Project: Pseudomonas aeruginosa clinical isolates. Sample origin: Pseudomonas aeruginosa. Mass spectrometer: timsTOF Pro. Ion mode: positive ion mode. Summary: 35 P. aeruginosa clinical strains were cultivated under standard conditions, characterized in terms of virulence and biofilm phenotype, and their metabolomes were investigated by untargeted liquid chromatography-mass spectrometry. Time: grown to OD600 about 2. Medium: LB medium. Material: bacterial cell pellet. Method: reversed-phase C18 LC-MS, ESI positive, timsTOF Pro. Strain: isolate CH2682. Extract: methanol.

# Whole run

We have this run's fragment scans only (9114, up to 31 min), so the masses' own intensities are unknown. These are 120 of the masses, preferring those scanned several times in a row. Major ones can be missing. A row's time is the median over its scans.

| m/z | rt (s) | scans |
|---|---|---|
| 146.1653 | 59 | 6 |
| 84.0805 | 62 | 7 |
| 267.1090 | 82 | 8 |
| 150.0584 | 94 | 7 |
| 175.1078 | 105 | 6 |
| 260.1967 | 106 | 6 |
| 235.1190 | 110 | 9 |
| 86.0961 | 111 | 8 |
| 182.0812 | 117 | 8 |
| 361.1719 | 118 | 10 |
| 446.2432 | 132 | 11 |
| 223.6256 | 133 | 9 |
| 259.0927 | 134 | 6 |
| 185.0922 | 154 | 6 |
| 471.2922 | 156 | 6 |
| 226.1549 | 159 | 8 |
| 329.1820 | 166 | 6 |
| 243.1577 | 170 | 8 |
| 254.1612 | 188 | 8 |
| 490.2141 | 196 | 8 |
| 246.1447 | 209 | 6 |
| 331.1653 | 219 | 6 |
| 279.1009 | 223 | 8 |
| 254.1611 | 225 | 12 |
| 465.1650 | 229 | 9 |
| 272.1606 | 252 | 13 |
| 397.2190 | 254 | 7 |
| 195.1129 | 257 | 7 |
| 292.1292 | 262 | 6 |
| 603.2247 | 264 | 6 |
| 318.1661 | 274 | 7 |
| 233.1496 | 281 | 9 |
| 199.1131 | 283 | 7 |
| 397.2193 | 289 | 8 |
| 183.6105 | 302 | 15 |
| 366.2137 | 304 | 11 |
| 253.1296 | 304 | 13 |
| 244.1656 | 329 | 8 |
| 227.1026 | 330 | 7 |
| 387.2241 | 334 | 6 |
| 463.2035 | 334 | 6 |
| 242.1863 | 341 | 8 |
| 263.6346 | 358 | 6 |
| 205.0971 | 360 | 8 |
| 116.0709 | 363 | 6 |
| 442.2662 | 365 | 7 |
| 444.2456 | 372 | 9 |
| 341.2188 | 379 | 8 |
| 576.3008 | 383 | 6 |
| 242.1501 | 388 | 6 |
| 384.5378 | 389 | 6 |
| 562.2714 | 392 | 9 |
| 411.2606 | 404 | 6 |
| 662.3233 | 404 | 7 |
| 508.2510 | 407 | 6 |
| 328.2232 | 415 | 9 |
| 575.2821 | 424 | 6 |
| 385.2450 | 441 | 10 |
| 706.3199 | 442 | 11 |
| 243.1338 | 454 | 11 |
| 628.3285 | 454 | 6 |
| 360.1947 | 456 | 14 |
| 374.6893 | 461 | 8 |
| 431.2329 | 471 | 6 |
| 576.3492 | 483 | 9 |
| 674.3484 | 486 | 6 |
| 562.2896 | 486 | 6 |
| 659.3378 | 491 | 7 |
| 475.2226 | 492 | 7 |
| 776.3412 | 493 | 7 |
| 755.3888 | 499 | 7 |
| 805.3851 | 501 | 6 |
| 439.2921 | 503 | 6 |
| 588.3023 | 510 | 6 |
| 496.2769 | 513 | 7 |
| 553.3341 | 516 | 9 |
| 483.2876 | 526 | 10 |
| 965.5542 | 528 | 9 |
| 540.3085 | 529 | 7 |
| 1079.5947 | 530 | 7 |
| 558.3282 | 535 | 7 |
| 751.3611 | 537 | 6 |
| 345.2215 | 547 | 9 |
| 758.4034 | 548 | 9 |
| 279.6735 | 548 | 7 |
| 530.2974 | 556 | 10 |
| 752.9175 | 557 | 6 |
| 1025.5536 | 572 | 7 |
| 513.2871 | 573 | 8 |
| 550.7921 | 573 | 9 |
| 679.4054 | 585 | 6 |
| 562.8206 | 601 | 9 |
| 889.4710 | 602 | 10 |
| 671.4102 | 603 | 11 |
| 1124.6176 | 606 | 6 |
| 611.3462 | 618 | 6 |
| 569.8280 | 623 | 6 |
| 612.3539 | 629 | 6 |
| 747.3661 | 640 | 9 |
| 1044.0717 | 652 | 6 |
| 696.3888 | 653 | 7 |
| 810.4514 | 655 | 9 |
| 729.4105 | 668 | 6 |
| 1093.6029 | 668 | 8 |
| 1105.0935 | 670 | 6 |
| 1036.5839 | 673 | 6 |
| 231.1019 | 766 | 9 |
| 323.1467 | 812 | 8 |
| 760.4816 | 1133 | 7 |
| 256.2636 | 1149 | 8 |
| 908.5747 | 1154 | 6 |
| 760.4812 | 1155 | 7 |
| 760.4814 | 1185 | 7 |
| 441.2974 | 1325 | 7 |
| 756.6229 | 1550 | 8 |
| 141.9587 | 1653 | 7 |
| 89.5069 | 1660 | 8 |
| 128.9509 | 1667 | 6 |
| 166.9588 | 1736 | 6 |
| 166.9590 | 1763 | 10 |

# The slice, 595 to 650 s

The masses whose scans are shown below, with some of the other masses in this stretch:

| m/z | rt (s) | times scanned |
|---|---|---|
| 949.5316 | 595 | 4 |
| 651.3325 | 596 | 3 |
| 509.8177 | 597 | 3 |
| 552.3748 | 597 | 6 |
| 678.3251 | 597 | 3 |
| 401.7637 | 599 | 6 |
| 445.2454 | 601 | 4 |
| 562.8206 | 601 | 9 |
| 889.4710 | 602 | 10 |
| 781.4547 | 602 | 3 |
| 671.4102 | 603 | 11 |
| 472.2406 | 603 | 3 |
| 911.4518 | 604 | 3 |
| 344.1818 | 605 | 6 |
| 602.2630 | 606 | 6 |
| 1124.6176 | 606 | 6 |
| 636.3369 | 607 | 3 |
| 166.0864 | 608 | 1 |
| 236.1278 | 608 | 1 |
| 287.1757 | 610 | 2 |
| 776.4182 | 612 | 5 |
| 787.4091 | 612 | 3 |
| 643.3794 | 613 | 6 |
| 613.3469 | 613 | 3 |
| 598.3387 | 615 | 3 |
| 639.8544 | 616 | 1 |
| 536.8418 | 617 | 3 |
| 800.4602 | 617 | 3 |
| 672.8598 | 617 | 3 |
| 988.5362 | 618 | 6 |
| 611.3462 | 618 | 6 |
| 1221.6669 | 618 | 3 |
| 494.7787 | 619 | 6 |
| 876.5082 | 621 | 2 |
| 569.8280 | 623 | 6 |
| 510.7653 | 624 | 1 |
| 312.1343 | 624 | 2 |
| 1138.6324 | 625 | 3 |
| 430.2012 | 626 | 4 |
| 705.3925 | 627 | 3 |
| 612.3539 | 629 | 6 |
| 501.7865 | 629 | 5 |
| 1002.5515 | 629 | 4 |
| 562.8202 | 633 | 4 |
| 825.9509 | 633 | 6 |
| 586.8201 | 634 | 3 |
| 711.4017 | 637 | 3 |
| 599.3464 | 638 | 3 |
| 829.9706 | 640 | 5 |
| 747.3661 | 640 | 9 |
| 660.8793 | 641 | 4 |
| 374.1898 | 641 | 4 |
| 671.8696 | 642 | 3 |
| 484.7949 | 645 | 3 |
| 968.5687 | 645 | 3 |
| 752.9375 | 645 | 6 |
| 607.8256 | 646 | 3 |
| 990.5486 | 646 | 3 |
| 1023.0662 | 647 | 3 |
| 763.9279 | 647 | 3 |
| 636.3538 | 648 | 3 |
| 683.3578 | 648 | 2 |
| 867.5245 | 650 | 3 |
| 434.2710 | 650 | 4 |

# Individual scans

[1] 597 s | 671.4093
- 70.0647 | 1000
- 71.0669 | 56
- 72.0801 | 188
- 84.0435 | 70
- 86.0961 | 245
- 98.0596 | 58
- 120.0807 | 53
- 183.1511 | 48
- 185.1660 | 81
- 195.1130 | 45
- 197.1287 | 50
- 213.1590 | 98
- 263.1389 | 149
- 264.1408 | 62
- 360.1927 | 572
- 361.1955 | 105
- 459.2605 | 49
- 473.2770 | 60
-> Likely formula C35H54N6O7 ([M+H]+, ion C35H55N6O7+). Estimated probability 0.91.
Peaks:
- 70.0647 C4H8N+
- 72.0801 C4H10N+
- 86.0961 C5H12N+
- 98.0596 C5H8NO+
- 120.0807 C8H10N+
- 185.1660 C10H21N2O+
- 195.1130 C10H15N2O2+
- 197.1287 C10H17N2O2+
- 263.1389 C14H19N2O3+
- 360.1927 C19H26N3O4+
- 459.2605 C24H35N4O5+
- 473.2770 C25H37N4O5+ (C10H18N2O2 lost)

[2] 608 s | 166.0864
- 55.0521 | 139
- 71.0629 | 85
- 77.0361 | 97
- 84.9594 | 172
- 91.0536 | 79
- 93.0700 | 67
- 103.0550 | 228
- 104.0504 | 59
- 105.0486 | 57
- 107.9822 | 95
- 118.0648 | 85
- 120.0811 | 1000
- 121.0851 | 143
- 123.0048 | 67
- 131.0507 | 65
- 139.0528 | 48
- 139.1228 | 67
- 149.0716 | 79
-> Ion formula probably C9H12NO2+. The call may need more than this one scan. Estimated probability 0.62.
Chance of each structure for C9H11NO2 [M+H]+:
- Phenylalanine, NC(Cc1ccccc1)C(=O)O: 0.46
- something else: 0.54
Peaks:
- 91.0536 C7H7+ (C2H5NO2 lost)
- 93.0700 C7H9+ (C2H3NO2 lost)
- 103.0550 C8H7+ (CH5NO2 lost)
- 104.0504 C7H6N+ (C2H6O2 lost)
- 118.0648 C8H8N+ (CH4O2 lost)
- 120.0811 C8H10N+ (CH2O2 lost)

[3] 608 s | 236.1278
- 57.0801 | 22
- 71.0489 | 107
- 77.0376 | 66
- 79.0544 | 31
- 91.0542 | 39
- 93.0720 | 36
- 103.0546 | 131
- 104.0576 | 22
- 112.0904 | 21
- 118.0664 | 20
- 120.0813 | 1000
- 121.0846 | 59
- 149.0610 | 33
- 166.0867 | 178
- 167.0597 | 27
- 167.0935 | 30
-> Formula C13H17NO3, ion [M+H]+. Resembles Phe-C4:0 (CCCC(=O)NC(Cc1ccccc1)C(=O)O) but not peak for peak; possibly an isomer.
Peaks:
- 71.0489 C4H7O+ (C9H11NO2 lost)
- 103.0546 C8H7+ (C5H11NO3 lost)
- 120.0813 C8H10N+ (C5H8O3 lost)
- 166.0867 C9H12NO2+ (C4H6O lost)

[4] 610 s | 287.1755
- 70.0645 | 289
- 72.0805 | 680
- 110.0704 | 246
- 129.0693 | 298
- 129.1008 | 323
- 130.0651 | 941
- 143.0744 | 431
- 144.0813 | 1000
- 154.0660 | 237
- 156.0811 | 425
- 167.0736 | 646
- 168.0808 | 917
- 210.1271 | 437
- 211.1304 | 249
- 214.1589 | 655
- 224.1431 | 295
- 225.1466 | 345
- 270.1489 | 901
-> Likely formula C17H22N2O2 ([M+H]+, ion C17H23N2O2+). Estimated probability 0.92.
Chance of each structure for C17H22N2O2 [M+H]+:
- CCCCCC1NC(C(=O)O)Cc2c1[nH]c1ccccc21: 0.44
- CCC(CC)C1NC(C(=O)O)Cc2c1[nH]c1ccccc21: 0.05
- COC(=O)C1Cc2c([nH]c3ccccc23)C(CC(C)C)N1: 0.04
- CC(C)CCC1NC(C(=O)O)Cc2c1[nH]c1ccccc21 (in silico): 0.03
- something else: 0.44
Peaks:
- 70.0645 C4H8N+
- 72.0805 C4H10N+
- 129.0693 C10H9+ (C7H14N2O2 lost)
- 130.0651 C9H8N+ (C8H15NO2 lost)
- 144.0813 C10H10N+ (C7H13NO2 lost)
- 154.0660 C11H8N+ (C6H15NO2 lost)
- 156.0811 C11H10N+ (C6H13NO2 lost)
- 167.0736 C12H9N+•
- 168.0808 C12H10N+ (C5H13NO2 lost)
- 210.1271 C15H16N+ (C2H7NO2 lost)
- 214.1589 C15H20N+ (C2H3NO2 lost)
- 224.1431 C16H18N+ (CH5NO2 lost)
- 270.1489 C17H20NO2+ (NH3 lost)

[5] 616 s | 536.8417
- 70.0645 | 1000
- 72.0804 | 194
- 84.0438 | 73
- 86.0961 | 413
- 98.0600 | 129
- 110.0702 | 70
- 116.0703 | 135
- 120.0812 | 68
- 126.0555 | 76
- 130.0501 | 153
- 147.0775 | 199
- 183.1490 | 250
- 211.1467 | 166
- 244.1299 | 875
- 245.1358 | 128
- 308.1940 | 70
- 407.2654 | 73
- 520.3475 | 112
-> By mass alone: 130.0501 C5H8NO3+, 126.0555 C6H8NO2+, 120.0812 C8H10N+, 116.0703 C5H10NO2+, 98.0600 C5H8NO+, 86.0961 C5H12N+, 84.0438 C4H6NO+, 72.0804 C4H10N+. Possible markers: 86.0961 (leucine or isoleucine immonium).

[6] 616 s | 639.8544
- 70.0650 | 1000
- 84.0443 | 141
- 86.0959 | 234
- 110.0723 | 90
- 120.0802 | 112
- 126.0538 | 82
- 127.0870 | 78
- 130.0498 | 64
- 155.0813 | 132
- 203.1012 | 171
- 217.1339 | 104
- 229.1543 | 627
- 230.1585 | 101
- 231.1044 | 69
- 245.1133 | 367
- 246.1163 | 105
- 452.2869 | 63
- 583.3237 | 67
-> By mass alone: 155.0813 C7H11N2O2+, 130.0498 C5H8NO3+, 127.0870 C6H11N2O+, 86.0959 C5H12N+, 84.0443 C4H6NO+, 70.0650 C4H8N+. Possible markers: 86.0959 (leucine or isoleucine immonium), 70.0650 (proline immonium).

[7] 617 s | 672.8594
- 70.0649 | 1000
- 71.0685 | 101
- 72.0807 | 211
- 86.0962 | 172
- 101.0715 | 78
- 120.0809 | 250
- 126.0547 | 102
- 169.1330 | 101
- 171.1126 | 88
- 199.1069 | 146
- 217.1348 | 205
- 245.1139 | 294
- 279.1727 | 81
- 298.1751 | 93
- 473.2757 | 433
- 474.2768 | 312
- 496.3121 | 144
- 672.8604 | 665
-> By mass alone: 120.0809 C8H10N+, 101.0715 C4H9N2O+, 86.0962 C5H12N+, 72.0807 C4H10N+, 70.0649 C4H8N+. Possible markers: 120.0809 (phenylalanine immonium), 86.0962 (leucine or isoleucine immonium), 70.0649 (proline immonium).

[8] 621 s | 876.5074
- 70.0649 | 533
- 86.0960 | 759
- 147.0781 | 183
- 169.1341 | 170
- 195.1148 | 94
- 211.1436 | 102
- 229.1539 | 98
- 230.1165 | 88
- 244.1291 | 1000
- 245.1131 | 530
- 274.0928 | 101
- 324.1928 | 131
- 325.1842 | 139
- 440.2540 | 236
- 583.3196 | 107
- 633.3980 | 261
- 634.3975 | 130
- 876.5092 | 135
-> By mass alone: 169.1341 C9H17N2O+, 86.0960 C5H12N+, 70.0649 C4H8N+. Possible markers: 86.0960 (leucine or isoleucine immonium), 70.0649 (proline immonium).

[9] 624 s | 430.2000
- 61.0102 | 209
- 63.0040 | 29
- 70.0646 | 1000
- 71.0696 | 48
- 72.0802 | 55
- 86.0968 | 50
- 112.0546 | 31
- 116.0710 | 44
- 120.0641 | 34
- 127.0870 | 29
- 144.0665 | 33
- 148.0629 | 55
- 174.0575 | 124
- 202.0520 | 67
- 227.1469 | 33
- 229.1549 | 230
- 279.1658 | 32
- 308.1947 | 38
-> Likely formula C19H31N3O6S ([M+H]+, ion C19H32N3O6S+). Estimated probability 0.91.
Peaks:
- 61.0102 C2H5S+
- 70.0646 C4H8N+
- 72.0802 C4H10N+
- 86.0968 C5H12N+
- 116.0710 C5H10NO2+
- 174.0575 C7H12NO2S+
- 229.1549 C11H21N2O3+

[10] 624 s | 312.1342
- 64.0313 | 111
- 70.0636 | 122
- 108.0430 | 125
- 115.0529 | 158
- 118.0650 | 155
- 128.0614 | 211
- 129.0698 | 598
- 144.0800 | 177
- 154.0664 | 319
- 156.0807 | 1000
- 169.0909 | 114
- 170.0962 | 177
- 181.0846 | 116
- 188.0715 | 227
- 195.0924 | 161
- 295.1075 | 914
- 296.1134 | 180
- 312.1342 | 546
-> Likely formula C17H17N3O3 ([M+H]+, ion C17H18N3O3+). Estimated probability 0.85.
Peaks:
- 64.0313 C5H4+•
- 118.0650 C8H8N+ (C9H10N2O3 lost)
- 128.0614 C10H8+•
- 129.0698 C10H9+ (C7H9N3O3 lost)
- 144.0800 C10H10N+ (C7H8N2O3 lost)
- 156.0807 C11H10N+ (C6H8N2O3 lost)
- 170.0962 C12H12N+ (C5H6N2O3 lost)
- 181.0846 C8H11N3O2+•
- 188.0715 C11H10NO2+ (C6H8N2O lost)
- 195.0924 C13H11N2+ (C4H7NO3 lost)
- 295.1075 C17H15N2O3+ (NH3 lost)
- 312.1342 C17H18N3O3+ (precursor)

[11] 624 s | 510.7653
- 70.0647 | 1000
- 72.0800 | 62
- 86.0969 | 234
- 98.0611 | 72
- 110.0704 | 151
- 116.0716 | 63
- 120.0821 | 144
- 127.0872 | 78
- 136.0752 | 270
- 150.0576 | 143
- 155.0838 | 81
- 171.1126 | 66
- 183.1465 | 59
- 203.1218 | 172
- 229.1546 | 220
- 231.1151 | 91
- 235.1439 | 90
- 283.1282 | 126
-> By mass alone: 127.0872 C6H11N2O+, 86.0969 C5H12N+, 70.0647 C4H8N+. Possible markers: 86.0969 (leucine or isoleucine immonium), 70.0647 (proline immonium).

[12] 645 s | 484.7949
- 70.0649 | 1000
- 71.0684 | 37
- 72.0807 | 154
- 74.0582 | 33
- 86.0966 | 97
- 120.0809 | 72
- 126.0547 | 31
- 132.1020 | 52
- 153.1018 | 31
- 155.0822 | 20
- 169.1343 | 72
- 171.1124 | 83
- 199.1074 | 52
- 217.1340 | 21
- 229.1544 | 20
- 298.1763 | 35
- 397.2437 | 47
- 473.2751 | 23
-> By mass alone: 169.1343 C9H17N2O+, 132.1020 C6H14NO2+, 120.0809 C8H10N+, 86.0966 C5H12N+, 72.0807 C4H10N+, 70.0649 C4H8N+. Possible markers: 70.0649 (proline immonium).

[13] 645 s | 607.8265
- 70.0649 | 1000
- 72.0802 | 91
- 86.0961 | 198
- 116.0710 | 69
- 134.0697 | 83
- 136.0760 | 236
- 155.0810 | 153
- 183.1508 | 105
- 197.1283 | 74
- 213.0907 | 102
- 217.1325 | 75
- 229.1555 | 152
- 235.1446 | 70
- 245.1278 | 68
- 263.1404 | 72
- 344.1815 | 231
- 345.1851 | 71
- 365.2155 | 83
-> By mass alone: 136.0760 C8H10NO+, 116.0710 C5H10NO2+, 86.0961 C5H12N+, 72.0802 C4H10N+, 70.0649 C4H8N+. Possible markers: 136.0760 (tyrosine immonium), 86.0961 (leucine or isoleucine immonium), 70.0649 (proline immonium).

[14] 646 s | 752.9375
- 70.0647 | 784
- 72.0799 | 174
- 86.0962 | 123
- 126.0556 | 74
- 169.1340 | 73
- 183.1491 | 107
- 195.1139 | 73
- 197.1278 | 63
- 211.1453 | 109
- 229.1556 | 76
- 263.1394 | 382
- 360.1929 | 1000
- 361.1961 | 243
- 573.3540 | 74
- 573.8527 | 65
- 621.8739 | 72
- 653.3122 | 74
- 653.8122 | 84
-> By mass alone: 169.1340 C9H17N2O+, 126.0556 C6H8NO2+, 86.0962 C5H12N+, 70.0647 C4H8N+. Possible markers: 70.0647 (proline immonium).

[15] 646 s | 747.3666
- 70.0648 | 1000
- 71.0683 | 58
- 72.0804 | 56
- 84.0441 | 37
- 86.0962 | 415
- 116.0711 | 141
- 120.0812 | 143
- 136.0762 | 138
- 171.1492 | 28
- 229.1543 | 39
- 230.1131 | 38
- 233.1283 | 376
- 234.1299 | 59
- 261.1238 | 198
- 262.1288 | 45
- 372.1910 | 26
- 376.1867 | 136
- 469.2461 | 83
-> By mass alone: 136.0762 C8H10NO+, 120.0812 C8H10N+, 116.0711 C5H10NO2+, 86.0962 C5H12N+, 72.0804 C4H10N+, 70.0648 C4H8N+. Possible markers: 86.0962 (leucine or isoleucine immonium), 70.0648 (proline immonium). Tentative formulas, best first: C36H56N2NaO13+, score 0.16.

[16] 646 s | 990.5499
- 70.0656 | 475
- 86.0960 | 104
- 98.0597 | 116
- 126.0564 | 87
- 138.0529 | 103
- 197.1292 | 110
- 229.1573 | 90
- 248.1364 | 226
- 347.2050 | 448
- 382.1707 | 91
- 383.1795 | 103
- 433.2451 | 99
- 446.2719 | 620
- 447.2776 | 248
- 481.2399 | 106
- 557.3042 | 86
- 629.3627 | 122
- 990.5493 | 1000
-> By mass alone: 86.0960 C5H12N+, 70.0656 C4H8N+. Possible markers: 86.0960 (leucine or isoleucine immonium), 70.0656 (proline immonium).

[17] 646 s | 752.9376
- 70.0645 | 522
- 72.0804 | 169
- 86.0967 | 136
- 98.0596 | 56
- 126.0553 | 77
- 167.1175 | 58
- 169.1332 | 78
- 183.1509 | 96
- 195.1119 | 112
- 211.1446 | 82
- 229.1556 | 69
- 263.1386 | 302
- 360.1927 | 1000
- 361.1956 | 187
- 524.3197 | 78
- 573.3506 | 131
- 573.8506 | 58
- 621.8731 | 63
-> By mass alone: 126.0553 C6H8NO2+, 86.0967 C5H12N+, 72.0804 C4H10N+.

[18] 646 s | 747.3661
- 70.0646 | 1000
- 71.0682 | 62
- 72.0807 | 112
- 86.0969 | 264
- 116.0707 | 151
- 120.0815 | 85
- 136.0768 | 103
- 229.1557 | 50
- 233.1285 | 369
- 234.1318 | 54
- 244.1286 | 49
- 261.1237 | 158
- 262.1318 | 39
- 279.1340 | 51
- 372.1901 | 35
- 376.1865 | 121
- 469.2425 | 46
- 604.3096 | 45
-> By mass alone: 120.0815 C8H10N+, 116.0707 C5H10NO2+, 86.0969 C5H12N+, 72.0807 C4H10N+, 70.0646 C4H8N+. Possible markers: 86.0969 (leucine or isoleucine immonium), 70.0646 (proline immonium).

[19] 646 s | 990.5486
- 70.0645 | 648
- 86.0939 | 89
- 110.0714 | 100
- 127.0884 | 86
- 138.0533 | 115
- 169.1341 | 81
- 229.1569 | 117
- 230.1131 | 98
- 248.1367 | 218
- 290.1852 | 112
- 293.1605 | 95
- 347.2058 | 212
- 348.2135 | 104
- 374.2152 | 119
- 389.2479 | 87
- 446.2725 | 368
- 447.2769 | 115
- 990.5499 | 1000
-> By mass alone: 169.1341 C9H17N2O+, 110.0714 C5H8N3+, 70.0645 C4H8N+. Possible markers: 110.0714 (histidine immonium), 70.0645 (proline immonium).

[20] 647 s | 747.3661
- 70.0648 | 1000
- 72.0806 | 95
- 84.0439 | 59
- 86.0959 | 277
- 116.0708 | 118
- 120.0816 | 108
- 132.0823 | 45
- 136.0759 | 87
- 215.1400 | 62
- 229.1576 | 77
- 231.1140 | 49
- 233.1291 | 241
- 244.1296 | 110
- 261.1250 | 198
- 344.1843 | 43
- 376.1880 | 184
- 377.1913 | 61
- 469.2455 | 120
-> By mass alone: 136.0759 C8H10NO+, 116.0708 C5H10NO2+, 86.0959 C5H12N+, 84.0439 C4H6NO+, 72.0806 C4H10N+, 70.0648 C4H8N+. Possible markers: 86.0959 (leucine or isoleucine immonium), 70.0648 (proline immonium).

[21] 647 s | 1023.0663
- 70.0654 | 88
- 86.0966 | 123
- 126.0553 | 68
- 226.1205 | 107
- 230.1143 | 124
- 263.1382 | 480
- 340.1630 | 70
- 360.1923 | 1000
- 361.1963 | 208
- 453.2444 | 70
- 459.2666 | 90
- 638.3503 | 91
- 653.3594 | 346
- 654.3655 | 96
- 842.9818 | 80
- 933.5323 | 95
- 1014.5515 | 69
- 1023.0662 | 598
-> By mass alone: 126.0553 C6H8NO2+, 86.0966 C5H12N+, 70.0654 C4H8N+.

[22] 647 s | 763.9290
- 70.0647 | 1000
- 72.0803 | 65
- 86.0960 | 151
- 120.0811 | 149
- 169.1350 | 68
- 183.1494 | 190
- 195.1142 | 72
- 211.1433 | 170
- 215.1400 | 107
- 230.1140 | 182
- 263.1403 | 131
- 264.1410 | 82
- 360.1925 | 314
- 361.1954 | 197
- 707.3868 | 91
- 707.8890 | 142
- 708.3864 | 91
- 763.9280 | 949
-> By mass alone: 120.0811 C8H10N+, 86.0960 C5H12N+, 72.0803 C4H10N+, 70.0647 C4H8N+. Possible markers: 86.0960 (leucine or isoleucine immonium), 70.0647 (proline immonium).

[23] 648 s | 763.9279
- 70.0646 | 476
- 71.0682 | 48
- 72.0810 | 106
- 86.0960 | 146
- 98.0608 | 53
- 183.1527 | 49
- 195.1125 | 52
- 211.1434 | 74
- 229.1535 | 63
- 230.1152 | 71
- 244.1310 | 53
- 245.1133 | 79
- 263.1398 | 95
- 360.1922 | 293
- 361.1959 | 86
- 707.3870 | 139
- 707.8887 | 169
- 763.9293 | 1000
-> By mass alone: 86.0960 C5H12N+, 72.0810 C4H10N+, 70.0646 C4H8N+. Possible markers: 86.0960 (leucine or isoleucine immonium), 70.0646 (proline immonium).

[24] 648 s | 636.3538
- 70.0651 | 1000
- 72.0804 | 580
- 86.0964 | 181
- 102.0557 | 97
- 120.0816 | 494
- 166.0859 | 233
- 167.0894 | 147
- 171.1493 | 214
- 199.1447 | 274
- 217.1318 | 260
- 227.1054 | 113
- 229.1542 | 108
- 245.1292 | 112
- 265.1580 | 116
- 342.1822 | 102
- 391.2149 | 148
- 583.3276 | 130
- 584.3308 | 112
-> By mass alone: 171.1493 C9H19N2O+, 86.0964 C5H12N+, 72.0804 C4H10N+, 70.0651 C4H8N+. Possible markers: 86.0964 (leucine or isoleucine immonium), 70.0651 (proline immonium).

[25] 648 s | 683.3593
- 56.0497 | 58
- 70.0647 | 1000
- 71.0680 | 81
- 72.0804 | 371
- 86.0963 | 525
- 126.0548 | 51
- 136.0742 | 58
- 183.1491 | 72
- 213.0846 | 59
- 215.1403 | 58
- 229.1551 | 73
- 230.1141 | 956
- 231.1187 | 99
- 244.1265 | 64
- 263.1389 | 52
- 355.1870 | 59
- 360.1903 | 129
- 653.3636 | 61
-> Likely formula C31H50N6O11 ([M+H]+, ion C31H51N6O11+). Estimated probability 0.76.
Peaks:
- 56.0497 C3H6N+
- 70.0647 C4H8N+
- 72.0804 C4H10N+
- 86.0963 C5H12N+
- 126.0548 C6H8NO2+
- 183.1491 C10H19N2O+
- 229.1551 C11H21N2O3+
- 230.1141 C9H16N3O4+
- 263.1389 C14H19N2O3+

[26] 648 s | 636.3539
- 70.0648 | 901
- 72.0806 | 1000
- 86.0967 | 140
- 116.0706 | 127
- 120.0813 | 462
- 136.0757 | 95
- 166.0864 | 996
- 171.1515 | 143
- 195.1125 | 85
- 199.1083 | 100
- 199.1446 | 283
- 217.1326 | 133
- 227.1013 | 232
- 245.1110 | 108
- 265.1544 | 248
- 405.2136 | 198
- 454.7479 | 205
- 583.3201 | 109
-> By mass alone: 136.0757 C8H10NO+, 120.0813 C8H10N+, 116.0706 C5H10NO2+, 86.0967 C5H12N+, 72.0806 C4H10N+, 70.0648 C4H8N+. Possible markers: 120.0813 (phenylalanine immonium), 70.0648 (proline immonium).

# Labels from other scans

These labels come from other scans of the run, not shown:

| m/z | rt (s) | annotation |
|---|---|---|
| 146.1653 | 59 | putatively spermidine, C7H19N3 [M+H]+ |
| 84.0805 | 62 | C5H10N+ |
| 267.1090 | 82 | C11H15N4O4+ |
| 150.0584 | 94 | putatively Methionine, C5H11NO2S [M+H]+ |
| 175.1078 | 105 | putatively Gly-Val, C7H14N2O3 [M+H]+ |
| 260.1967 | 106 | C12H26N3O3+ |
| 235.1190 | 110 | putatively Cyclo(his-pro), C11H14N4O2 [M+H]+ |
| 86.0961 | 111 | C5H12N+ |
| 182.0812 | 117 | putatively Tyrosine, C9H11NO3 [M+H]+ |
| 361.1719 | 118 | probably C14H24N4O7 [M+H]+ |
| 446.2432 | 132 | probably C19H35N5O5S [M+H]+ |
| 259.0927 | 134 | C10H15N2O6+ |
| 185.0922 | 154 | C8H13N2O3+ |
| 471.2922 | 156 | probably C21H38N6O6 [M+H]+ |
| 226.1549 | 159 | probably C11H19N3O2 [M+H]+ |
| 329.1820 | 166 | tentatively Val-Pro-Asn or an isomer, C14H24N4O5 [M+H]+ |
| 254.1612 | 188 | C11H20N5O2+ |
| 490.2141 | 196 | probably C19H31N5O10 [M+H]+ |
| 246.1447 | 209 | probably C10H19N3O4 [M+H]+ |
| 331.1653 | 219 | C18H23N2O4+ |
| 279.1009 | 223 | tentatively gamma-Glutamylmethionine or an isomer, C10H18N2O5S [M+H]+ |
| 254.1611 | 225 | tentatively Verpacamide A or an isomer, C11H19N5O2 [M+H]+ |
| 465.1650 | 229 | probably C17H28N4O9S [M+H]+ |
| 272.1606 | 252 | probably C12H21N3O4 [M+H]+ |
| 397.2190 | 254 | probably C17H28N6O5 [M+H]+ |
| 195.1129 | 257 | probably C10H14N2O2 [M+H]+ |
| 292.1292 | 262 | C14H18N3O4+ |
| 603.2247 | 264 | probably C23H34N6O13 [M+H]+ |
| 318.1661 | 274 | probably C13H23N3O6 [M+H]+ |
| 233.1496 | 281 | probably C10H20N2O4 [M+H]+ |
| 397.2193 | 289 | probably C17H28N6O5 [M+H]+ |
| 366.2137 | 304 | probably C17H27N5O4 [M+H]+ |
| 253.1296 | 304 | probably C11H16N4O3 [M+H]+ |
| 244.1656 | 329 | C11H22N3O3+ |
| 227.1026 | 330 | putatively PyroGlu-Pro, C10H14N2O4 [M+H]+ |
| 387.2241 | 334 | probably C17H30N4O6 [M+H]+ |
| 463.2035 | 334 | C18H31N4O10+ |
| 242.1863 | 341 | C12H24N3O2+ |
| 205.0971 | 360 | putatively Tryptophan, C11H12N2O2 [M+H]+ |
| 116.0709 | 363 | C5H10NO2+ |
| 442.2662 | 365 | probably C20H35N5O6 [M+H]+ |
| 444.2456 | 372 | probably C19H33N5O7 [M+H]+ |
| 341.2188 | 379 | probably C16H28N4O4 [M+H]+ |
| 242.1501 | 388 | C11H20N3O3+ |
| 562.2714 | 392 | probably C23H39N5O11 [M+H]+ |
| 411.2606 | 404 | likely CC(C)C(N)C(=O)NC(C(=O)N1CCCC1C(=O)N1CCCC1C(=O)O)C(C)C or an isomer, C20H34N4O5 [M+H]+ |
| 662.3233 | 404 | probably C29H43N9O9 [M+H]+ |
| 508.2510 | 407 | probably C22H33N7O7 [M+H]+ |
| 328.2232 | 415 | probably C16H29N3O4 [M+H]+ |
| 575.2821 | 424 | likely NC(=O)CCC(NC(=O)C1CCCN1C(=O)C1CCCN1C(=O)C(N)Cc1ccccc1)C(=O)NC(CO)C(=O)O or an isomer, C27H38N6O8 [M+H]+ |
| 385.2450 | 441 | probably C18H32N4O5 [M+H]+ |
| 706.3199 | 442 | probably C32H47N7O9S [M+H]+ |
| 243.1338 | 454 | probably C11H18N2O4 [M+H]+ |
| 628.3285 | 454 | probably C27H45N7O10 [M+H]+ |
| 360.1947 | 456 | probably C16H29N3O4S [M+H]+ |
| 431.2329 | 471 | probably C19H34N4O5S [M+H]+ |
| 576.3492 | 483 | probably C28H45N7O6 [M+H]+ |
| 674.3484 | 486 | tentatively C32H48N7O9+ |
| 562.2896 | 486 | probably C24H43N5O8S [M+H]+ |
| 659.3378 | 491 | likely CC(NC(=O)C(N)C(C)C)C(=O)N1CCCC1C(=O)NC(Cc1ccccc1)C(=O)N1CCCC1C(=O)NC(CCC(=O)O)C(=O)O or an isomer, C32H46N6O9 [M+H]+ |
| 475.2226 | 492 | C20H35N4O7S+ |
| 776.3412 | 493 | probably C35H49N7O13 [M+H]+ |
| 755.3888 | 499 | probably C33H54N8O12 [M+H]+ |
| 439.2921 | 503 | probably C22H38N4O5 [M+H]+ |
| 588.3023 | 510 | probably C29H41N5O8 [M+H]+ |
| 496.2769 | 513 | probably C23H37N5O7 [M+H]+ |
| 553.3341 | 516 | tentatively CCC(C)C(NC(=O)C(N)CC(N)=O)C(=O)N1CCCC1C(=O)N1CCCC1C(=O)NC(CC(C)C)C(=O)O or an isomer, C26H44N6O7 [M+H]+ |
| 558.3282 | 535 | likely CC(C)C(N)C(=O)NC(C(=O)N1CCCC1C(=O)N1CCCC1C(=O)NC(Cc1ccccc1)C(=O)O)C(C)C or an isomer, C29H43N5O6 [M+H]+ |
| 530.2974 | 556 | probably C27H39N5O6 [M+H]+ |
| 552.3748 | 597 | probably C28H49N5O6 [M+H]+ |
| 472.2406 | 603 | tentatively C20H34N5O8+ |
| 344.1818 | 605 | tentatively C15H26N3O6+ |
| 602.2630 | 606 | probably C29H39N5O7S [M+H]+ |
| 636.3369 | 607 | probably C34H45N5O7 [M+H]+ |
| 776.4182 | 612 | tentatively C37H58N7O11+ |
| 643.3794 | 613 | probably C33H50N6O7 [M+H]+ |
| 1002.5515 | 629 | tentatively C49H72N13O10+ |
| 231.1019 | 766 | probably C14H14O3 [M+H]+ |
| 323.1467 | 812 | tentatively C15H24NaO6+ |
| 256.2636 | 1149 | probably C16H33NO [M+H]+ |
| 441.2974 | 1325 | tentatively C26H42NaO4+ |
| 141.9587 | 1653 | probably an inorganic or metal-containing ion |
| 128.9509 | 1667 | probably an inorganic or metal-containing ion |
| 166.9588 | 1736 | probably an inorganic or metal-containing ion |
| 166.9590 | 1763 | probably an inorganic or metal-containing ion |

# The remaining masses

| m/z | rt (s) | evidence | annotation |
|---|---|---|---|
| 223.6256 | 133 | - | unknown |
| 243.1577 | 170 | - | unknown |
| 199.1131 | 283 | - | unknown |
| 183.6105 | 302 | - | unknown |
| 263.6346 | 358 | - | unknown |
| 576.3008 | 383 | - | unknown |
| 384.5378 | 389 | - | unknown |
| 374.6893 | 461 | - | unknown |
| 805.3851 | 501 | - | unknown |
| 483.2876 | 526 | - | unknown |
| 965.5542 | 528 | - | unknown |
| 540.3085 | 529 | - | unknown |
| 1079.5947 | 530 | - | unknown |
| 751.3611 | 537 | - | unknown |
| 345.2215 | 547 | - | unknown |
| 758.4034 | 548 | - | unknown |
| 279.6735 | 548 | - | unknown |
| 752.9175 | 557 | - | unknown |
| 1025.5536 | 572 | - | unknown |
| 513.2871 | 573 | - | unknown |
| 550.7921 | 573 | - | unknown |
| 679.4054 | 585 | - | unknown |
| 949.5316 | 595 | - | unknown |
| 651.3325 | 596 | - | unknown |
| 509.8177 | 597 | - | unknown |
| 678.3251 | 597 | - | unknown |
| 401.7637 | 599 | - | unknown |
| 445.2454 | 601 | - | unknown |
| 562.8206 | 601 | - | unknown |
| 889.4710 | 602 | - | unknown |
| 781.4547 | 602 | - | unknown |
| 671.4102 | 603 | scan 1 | probably C35H54N6O7 [M+H]+ |
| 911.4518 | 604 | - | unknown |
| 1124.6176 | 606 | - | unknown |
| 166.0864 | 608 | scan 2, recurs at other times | tentatively C9H12NO2+ (perhaps background, or a peak's tail) |
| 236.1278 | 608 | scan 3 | tentatively Phe-C4:0 or an isomer, C13H17NO3 [M+H]+ |
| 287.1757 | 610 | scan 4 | probably C17H22N2O2 [M+H]+ |
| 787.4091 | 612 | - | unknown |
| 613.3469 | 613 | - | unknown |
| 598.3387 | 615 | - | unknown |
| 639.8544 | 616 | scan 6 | unknown |
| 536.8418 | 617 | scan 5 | unknown |
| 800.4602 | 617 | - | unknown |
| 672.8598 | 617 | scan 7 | unknown |
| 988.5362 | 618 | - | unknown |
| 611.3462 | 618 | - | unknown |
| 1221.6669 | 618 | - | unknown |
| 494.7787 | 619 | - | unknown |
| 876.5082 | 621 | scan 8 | unknown |
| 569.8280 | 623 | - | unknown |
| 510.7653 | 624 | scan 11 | unknown |
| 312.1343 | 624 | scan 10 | probably C17H17N3O3 [M+H]+ |
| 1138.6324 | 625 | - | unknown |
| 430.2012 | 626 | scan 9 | probably C19H31N3O6S [M+H]+ |
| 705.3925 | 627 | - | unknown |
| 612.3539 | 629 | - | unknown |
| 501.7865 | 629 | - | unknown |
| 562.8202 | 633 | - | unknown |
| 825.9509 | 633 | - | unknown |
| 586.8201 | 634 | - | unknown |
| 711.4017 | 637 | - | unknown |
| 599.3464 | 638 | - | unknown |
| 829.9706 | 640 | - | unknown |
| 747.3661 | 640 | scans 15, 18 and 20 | unknown |
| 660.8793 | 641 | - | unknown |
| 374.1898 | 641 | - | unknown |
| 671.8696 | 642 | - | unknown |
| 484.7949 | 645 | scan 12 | unknown |
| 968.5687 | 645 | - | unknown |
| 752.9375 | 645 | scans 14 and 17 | unknown |
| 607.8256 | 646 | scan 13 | unknown |
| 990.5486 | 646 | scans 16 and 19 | unknown |
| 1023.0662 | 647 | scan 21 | unknown |
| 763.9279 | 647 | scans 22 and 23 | unknown |
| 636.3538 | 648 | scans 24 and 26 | unknown |
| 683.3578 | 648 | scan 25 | probably C31H50N6O11 [M+H]+ |
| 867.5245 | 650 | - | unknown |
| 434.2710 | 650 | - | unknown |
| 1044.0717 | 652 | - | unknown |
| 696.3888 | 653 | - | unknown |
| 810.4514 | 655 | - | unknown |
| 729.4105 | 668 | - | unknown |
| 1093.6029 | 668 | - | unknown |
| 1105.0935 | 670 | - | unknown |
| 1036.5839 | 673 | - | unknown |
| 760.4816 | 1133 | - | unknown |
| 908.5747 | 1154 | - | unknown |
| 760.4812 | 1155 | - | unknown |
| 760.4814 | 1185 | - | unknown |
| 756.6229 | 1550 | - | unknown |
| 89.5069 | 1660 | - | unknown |